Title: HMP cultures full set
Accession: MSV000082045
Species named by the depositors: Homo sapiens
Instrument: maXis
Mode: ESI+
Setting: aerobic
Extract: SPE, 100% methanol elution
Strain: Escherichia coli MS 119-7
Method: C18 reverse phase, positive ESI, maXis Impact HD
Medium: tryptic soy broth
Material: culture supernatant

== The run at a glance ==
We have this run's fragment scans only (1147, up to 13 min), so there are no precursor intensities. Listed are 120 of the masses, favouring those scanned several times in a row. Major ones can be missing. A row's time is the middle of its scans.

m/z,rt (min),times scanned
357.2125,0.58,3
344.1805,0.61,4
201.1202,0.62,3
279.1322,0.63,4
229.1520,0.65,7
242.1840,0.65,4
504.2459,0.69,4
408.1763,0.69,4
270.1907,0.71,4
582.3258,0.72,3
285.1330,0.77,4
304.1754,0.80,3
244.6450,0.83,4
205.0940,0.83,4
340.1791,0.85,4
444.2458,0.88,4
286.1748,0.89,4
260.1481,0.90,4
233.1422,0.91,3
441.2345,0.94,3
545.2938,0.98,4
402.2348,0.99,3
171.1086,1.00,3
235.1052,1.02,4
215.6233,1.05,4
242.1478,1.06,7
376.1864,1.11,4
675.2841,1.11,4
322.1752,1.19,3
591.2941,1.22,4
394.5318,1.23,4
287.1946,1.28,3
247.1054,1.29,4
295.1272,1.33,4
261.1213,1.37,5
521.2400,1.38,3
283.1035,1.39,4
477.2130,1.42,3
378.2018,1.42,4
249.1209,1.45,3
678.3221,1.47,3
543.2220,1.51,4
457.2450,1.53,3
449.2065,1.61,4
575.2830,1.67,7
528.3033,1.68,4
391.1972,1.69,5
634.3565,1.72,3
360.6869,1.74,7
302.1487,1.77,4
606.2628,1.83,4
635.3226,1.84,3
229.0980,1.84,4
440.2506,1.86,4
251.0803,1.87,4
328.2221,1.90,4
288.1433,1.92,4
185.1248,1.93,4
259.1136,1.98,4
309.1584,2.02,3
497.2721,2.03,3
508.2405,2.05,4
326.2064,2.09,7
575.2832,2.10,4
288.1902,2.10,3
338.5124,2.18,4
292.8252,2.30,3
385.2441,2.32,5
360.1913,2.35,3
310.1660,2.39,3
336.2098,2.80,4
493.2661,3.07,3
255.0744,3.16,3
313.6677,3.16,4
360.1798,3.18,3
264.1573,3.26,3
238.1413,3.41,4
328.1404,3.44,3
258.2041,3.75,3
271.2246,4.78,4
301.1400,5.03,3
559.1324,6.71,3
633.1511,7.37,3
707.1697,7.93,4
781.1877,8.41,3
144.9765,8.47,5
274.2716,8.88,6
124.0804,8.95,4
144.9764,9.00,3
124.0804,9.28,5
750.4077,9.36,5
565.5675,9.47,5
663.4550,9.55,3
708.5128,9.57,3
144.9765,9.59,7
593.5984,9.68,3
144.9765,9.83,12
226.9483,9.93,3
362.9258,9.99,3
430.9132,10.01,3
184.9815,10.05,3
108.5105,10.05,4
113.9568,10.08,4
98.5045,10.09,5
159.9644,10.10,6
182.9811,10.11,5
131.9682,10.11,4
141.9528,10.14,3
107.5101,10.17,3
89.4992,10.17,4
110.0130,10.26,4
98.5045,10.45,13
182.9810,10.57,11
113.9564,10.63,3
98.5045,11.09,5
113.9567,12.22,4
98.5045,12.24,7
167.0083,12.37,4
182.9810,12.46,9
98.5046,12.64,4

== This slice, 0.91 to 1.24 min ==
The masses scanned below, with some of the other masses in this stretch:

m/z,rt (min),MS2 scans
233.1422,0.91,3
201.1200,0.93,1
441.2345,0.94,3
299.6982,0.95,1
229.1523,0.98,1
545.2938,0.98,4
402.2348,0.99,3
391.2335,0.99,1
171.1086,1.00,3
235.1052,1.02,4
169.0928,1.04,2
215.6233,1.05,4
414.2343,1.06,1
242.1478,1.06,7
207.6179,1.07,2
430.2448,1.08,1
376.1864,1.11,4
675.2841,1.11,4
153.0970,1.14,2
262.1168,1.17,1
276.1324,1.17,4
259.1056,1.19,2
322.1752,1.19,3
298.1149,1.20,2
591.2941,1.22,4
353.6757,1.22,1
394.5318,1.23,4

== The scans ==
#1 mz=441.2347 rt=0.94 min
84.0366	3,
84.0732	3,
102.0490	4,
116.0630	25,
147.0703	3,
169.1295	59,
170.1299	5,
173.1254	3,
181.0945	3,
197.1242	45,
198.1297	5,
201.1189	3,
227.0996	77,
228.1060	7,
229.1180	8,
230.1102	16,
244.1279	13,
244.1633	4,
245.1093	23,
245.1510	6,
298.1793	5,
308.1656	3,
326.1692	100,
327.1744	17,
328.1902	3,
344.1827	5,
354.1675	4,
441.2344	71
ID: Likely formula C20H32N4O7 ([M+H]+, ion C20H33N4O7+).
Ranked candidates for C20H32N4O7 [M+H]+: 0.14 CC(C)C(NC(=O)C1CCCN1)C(=O)NC(CCC(=O)O)C(=O)N1CCCC1C(=O)O (in silico); 0.86 something else
Annotated peaks: 441.2344 precursor; 326.1692 C15H24N3O5+; 298.1793 C19H24NO2+; 245.1093 C5H17N4O7+; 244.1633 C11H22N3O3+; 244.1279 C10H18N3O4+; 229.1180 C10H17N2O4+; 228.1060 C7H18NO7+; 197.1242 C5H17N4O4+; 116.0630 C9H8+•

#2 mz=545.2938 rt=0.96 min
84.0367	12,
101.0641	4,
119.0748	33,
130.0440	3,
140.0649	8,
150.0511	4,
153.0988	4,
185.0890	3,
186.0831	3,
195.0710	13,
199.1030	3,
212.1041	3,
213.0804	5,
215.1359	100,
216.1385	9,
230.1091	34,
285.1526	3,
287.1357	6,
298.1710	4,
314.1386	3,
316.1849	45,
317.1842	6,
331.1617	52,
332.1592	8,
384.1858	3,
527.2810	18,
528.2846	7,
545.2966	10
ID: Likely formula C23H40N6O9 ([M+H]+, ion C23H41N6O9+). Likely class: Carboxylic acids and derivatives.
Ranked candidates for C23H40N6O9 [M+H]+: 0.19 CC(C)C(NC(=O)C1CCCN1C(=O)C(NC(=O)C(CCC(N)=O)NC(=O)C(N)C(C)O)C(C)O)C(=O)O (in silico); 0.81 something else
Annotated peaks: 545.2966 precursor; 527.2810 C23H39N6O8+; 317.1842 C18H25N2O3+; 316.1849 C14H26N3O5+; 298.1710 C9H24N5O6+; 195.0710 C4H11N4O5+

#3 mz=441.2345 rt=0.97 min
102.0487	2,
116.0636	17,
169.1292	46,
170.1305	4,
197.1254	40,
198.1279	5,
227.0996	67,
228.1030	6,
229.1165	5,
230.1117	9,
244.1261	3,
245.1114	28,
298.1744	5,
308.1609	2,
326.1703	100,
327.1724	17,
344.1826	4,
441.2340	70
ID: Likely formula C20H32N4O7 ([M+H]+, ion C20H33N4O7+).
Ranked candidates for C20H32N4O7 [M+H]+: 0.14 CC(C)C(NC(=O)C1CCCN1)C(=O)NC(CCC(=O)O)C(=O)N1CCCC1C(=O)O (in silico); 0.86 something else
Annotated peaks: 441.2340 precursor; 344.1826 C15H26N3O6+; 326.1703 C15H24N3O5+; 298.1744 C14H24N3O4+; 245.1114 C10H17N2O5+; 230.1117 C9H16N3O4+; 229.1165 C10H17N2O4+

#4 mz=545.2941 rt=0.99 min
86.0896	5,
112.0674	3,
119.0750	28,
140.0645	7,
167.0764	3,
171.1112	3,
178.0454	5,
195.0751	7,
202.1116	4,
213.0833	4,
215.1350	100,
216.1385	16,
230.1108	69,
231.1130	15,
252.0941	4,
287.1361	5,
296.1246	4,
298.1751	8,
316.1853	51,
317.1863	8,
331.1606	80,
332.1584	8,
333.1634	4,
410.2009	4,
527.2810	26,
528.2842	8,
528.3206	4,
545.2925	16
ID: Likely formula C23H40N6O9 ([M+H]+, ion C23H41N6O9+). A better scan would help confirm this.
Ranked candidates for C23H40N6O9 [M+H]+: 0.17 CC(C)C(NC(=O)C1CCCN1C(=O)C(NC(=O)C(CCC(N)=O)NC(=O)C(N)C(C)O)C(C)O)C(=O)O (in silico); 0.83 something else
Annotated peaks: 545.2925 precursor; 527.2810 C23H39N6O8+; 410.2009 C18H28N5O6+; 331.1606 C13H23N4O6+; 316.1853 C14H26N3O5+; 298.1751 C14H24N3O4+; 230.1108 C7H14N6O3+•; 213.0833 C4H13N4O6+; 195.0751 C9H11N2O3+; 178.0454 C4H8N3O5+

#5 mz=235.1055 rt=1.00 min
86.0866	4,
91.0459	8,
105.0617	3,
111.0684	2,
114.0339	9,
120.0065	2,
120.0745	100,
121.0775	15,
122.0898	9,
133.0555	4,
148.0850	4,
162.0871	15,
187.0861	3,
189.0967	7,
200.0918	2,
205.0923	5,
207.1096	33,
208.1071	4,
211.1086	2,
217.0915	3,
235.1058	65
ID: Ion formula C12H15N2O3+; adduct and structure open. A better scan would help confirm this. Some main peaks are unassigned, so the spectrum may be mixed.

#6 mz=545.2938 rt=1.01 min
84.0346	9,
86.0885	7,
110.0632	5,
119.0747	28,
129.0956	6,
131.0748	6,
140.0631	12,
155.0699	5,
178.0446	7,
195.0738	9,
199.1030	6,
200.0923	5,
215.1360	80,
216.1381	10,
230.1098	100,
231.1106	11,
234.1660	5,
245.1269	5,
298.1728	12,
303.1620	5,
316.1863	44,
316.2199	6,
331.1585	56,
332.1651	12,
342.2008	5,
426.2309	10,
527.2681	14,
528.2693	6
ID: Likely formula C23H40N6O9 ([M+H]+, ion C23H41N6O9+).
Ranked candidates for C23H40N6O9 [M+H]+: 0.19 CC(C)C(NC(=O)C1CCCN1C(=O)C(NC(=O)C(CCC(N)=O)NC(=O)C(N)C(C)O)C(C)O)C(=O)O (in silico); 0.81 something else
Annotated peaks: 342.2008 C16H28N3O5+; 332.1651 C10H26N3O9+; 316.1863 C14H26N3O5+; 303.1620 C7H23N6O7+; 245.1269 C14H17N2O2+; 199.1030 C4H15N4O5+; 178.0446 C4H8N3O5+; 155.0699 C8H11O3+

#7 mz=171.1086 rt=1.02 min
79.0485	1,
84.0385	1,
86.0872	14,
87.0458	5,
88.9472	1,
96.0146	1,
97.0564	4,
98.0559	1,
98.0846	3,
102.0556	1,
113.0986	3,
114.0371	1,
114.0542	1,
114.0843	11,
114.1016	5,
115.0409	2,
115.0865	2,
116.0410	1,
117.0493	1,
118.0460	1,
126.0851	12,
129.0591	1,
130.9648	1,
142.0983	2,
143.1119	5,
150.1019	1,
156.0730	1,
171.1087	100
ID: Small ions: 114.1016 C5H12N3+.

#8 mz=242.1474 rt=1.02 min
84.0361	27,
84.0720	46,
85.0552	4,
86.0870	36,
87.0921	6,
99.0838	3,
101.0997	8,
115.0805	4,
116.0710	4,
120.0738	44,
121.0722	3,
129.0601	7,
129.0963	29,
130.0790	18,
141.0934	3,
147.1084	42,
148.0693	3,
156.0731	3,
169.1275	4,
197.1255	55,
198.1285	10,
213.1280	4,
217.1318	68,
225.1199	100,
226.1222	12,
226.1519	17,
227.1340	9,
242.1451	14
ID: Losses from the precursor: NH3 to 225.1199, CH3NO to 197.1255.

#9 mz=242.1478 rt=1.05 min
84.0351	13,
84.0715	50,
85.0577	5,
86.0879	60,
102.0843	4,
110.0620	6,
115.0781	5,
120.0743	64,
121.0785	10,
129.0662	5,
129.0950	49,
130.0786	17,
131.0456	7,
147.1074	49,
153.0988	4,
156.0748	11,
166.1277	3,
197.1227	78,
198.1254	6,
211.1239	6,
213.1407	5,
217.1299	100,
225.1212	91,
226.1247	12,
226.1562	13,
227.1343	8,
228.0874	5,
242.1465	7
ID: Ion formula probably C11H20N3O3+. A better scan would help confirm this. Some main peaks are unassigned, so the spectrum may be mixed.

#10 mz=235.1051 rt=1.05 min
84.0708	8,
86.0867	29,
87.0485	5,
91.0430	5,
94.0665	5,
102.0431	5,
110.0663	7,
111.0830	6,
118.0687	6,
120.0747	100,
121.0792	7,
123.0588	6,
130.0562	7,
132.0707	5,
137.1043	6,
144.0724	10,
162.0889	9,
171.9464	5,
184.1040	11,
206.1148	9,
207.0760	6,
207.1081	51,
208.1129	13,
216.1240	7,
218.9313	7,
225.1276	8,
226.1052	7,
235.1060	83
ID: Ion formula probably C10H16N2NaO3+. This ion alone may not settle the call.

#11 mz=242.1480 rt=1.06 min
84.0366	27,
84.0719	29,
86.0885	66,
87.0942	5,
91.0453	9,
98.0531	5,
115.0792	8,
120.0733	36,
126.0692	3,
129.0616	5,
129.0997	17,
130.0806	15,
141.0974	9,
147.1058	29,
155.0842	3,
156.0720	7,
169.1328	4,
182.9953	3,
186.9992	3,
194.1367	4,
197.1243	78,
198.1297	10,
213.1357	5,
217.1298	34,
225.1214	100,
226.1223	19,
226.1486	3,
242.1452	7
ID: Ion formula probably C11H20N3O3+. A better scan would help confirm this. Some main peaks are unassigned, so the spectrum may be mixed.

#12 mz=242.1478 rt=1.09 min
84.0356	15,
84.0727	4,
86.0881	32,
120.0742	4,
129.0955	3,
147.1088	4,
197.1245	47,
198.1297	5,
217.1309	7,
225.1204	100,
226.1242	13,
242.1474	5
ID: Ion formula probably C11H20N3O3+. A better scan would help confirm this. Some main peaks are unassigned, so the spectrum may be mixed.

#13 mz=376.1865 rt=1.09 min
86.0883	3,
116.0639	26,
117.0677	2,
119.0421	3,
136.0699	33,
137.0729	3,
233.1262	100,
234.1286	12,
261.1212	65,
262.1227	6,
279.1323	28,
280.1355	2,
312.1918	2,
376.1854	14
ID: Likely Pro-Tyr-Pro, O=C(NC(Cc1ccc(O)cc1)C(=O)N1CCCC1C(=O)O)C1CCCN1 or a close isomer (C19H25N3O5, [M+H]+).
Annotated peaks: 376.1854 precursor; 279.1323 C14H19N2O4+; 261.1212 C14H17N2O3+; 233.1262 C13H17N2O2+

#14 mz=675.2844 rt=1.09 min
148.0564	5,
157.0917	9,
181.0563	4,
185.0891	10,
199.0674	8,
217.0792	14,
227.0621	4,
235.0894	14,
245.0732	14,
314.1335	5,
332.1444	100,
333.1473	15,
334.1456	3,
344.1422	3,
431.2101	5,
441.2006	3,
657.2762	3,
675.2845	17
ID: Likely formula C27H42N6O14 ([M+H]+, ion C27H43N6O14+).
Annotated peaks: 675.2845 precursor; 314.1335 C13H20N3O6+; 245.0732 C4H13N4O8+; 217.0792 C6H11N5O4+•

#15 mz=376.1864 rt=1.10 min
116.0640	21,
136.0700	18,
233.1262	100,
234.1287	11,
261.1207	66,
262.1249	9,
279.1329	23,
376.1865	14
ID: Likely Pro-Tyr-Pro, O=C(NC(Cc1ccc(O)cc1)C(=O)N1CCCC1C(=O)O)C1CCCN1 or a close isomer (C19H25N3O5, [M+H]+).
Annotated peaks: 376.1865 precursor; 279.1329 C14H19N2O4+; 261.1207 C14H17N2O3+; 233.1262 C13H17N2O2+; 136.0700 C3H10N3O3+

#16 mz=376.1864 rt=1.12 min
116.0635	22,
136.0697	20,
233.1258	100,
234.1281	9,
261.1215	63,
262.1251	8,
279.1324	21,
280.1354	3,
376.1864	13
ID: Likely Pro-Tyr-Pro, O=C(NC(Cc1ccc(O)cc1)C(=O)N1CCCC1C(=O)O)C1CCCN1 or a close isomer (C19H25N3O5, [M+H]+).
Annotated peaks: 376.1864 precursor; 279.1324 C14H19N2O4+; 261.1215 C14H17N2O3+

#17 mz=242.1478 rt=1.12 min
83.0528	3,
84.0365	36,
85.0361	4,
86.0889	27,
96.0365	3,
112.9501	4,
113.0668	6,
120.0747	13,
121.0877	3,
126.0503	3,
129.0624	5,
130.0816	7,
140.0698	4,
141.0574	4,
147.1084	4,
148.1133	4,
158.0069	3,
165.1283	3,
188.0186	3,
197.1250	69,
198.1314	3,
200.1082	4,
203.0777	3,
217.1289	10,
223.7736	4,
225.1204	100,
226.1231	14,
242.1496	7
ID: Ion formula probably C11H20N3O3+. A better scan would help confirm this. Some main peaks are unassigned, so the spectrum may be mixed.

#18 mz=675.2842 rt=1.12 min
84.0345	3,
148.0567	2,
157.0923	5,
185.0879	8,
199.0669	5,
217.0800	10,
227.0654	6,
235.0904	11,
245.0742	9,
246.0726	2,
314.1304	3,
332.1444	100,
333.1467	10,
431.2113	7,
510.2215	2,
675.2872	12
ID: Likely formula C27H42N6O14 ([M+H]+, ion C27H43N6O14+). Likely class: Polypeptides.

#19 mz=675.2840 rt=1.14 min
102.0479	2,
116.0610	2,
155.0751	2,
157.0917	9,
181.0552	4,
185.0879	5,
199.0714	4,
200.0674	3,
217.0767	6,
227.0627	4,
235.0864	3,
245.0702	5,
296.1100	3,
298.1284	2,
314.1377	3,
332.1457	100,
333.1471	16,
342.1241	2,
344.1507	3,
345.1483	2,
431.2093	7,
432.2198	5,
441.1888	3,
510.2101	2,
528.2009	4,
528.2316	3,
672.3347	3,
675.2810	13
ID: Likely formula C27H42N6O14 ([M+H]+, ion C27H43N6O14+). Likely class: Polypeptides.

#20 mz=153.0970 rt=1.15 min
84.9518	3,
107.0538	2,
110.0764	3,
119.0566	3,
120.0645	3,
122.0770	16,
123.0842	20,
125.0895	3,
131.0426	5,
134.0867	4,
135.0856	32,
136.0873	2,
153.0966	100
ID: Losses from the precursor: H2O to 135.0856.

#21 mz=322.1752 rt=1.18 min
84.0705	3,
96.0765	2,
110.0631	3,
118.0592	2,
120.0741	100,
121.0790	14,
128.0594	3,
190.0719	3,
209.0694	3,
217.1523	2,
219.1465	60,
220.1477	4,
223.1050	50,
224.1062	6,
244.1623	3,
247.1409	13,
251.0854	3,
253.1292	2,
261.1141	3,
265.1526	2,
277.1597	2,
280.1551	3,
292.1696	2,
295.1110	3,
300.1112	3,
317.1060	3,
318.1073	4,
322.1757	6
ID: Ion formula probably C16H24N3O4+. A better scan would help confirm this. Some main peaks are unassigned, so the spectrum may be mixed.

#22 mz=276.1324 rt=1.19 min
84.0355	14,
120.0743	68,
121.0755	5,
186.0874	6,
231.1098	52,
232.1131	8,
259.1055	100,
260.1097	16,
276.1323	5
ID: Ion formula probably C14H18N3O3+. A better scan would help confirm this. Some main peaks are unassigned, so the spectrum may be mixed.

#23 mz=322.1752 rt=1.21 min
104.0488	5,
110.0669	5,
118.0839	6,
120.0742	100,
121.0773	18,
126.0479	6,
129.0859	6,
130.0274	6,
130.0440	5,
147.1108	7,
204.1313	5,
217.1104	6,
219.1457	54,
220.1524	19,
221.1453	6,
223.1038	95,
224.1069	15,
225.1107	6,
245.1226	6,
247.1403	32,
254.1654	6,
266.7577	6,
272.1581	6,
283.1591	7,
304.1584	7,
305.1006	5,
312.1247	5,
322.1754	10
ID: Ion formula C16H24N3O4+; adduct and structure open. A better scan would help confirm this. Some main peaks are unassigned, so the spectrum may be mixed.

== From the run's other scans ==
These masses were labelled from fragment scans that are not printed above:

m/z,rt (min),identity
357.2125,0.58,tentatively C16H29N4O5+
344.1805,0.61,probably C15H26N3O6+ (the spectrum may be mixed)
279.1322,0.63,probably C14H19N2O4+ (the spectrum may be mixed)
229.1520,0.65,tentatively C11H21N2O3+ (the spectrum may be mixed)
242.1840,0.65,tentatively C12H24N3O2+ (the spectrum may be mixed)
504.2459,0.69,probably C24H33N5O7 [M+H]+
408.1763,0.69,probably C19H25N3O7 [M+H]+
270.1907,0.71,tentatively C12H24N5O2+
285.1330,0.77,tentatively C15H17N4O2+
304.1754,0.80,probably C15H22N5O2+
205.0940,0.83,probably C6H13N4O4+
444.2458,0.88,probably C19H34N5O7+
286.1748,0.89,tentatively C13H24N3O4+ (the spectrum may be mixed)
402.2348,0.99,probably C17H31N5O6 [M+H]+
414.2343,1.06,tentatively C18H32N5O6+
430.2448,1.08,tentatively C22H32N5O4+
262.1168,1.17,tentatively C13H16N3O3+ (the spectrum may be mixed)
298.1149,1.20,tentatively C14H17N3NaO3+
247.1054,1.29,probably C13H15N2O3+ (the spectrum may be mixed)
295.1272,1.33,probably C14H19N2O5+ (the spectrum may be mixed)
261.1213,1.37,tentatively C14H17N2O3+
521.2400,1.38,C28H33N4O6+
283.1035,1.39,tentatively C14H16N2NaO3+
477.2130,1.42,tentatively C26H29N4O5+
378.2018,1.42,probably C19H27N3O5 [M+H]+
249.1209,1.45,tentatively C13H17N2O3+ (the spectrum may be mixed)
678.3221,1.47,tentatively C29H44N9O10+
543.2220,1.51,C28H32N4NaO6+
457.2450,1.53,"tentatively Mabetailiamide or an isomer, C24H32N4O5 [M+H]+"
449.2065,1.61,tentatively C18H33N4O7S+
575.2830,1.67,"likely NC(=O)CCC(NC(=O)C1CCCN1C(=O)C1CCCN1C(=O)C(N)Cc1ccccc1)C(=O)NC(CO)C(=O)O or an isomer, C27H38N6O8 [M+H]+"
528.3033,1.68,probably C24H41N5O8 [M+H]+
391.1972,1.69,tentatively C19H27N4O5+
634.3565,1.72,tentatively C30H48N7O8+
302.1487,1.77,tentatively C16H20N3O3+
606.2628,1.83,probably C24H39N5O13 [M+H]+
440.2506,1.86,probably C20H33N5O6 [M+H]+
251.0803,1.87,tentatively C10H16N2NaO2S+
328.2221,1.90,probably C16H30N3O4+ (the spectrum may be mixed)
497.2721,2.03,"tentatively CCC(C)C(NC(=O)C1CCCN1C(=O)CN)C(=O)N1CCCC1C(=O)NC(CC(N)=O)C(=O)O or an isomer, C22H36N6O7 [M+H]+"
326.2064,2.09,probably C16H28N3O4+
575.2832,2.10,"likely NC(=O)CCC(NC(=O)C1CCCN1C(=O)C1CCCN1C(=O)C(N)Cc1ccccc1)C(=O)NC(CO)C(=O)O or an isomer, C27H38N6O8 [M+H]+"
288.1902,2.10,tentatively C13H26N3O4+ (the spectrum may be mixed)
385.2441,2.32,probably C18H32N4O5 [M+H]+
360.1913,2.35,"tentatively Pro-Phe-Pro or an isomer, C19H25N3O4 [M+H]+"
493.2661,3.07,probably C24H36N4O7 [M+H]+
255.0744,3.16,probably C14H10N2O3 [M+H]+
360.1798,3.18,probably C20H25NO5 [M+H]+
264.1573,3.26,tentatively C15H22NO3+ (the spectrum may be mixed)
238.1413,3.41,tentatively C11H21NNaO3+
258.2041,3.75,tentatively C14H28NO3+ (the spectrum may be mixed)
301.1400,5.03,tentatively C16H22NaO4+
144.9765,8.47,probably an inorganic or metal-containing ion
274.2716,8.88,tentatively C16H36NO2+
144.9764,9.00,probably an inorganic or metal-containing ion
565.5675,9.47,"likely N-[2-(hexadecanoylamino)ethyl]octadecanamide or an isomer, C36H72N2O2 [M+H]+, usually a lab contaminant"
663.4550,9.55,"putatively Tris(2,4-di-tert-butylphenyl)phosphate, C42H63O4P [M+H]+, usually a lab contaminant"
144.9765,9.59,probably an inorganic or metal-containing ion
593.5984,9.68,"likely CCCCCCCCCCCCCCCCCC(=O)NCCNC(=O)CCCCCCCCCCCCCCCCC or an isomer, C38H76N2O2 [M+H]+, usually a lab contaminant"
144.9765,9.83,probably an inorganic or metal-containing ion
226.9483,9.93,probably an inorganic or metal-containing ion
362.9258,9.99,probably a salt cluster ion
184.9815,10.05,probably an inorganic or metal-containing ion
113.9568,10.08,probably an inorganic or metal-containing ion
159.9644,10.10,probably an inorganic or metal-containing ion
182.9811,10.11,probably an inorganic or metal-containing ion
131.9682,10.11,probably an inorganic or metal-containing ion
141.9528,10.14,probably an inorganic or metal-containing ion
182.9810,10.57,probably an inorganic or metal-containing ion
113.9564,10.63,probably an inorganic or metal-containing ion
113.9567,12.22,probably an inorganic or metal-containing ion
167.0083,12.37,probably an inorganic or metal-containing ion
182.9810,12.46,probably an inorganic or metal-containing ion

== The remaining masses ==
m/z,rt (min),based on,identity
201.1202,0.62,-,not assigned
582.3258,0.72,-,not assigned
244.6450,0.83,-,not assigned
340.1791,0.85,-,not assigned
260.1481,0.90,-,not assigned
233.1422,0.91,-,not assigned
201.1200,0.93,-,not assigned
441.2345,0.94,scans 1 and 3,probably C20H32N4O7 [M+H]+
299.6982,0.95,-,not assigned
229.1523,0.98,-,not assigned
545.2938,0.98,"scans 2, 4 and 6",probably C23H40N6O9 [M+H]+
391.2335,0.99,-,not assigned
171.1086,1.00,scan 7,not assigned
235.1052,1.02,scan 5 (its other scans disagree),probably C12H15N2O3+ (the spectrum may be mixed)
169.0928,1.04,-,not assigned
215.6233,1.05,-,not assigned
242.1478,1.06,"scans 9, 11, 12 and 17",tentatively C11H20N3O3+ (the spectrum may be mixed)
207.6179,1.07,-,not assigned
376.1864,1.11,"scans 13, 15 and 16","likely Pro-Tyr-Pro or an isomer, C19H25N3O5 [M+H]+"
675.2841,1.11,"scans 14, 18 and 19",probably C27H42N6O14 [M+H]+
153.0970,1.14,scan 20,not assigned
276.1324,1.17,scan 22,tentatively C14H18N3O3+ (the spectrum may be mixed)
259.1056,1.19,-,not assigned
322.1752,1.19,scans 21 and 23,tentatively C16H24N3O4+ (the spectrum may be mixed)
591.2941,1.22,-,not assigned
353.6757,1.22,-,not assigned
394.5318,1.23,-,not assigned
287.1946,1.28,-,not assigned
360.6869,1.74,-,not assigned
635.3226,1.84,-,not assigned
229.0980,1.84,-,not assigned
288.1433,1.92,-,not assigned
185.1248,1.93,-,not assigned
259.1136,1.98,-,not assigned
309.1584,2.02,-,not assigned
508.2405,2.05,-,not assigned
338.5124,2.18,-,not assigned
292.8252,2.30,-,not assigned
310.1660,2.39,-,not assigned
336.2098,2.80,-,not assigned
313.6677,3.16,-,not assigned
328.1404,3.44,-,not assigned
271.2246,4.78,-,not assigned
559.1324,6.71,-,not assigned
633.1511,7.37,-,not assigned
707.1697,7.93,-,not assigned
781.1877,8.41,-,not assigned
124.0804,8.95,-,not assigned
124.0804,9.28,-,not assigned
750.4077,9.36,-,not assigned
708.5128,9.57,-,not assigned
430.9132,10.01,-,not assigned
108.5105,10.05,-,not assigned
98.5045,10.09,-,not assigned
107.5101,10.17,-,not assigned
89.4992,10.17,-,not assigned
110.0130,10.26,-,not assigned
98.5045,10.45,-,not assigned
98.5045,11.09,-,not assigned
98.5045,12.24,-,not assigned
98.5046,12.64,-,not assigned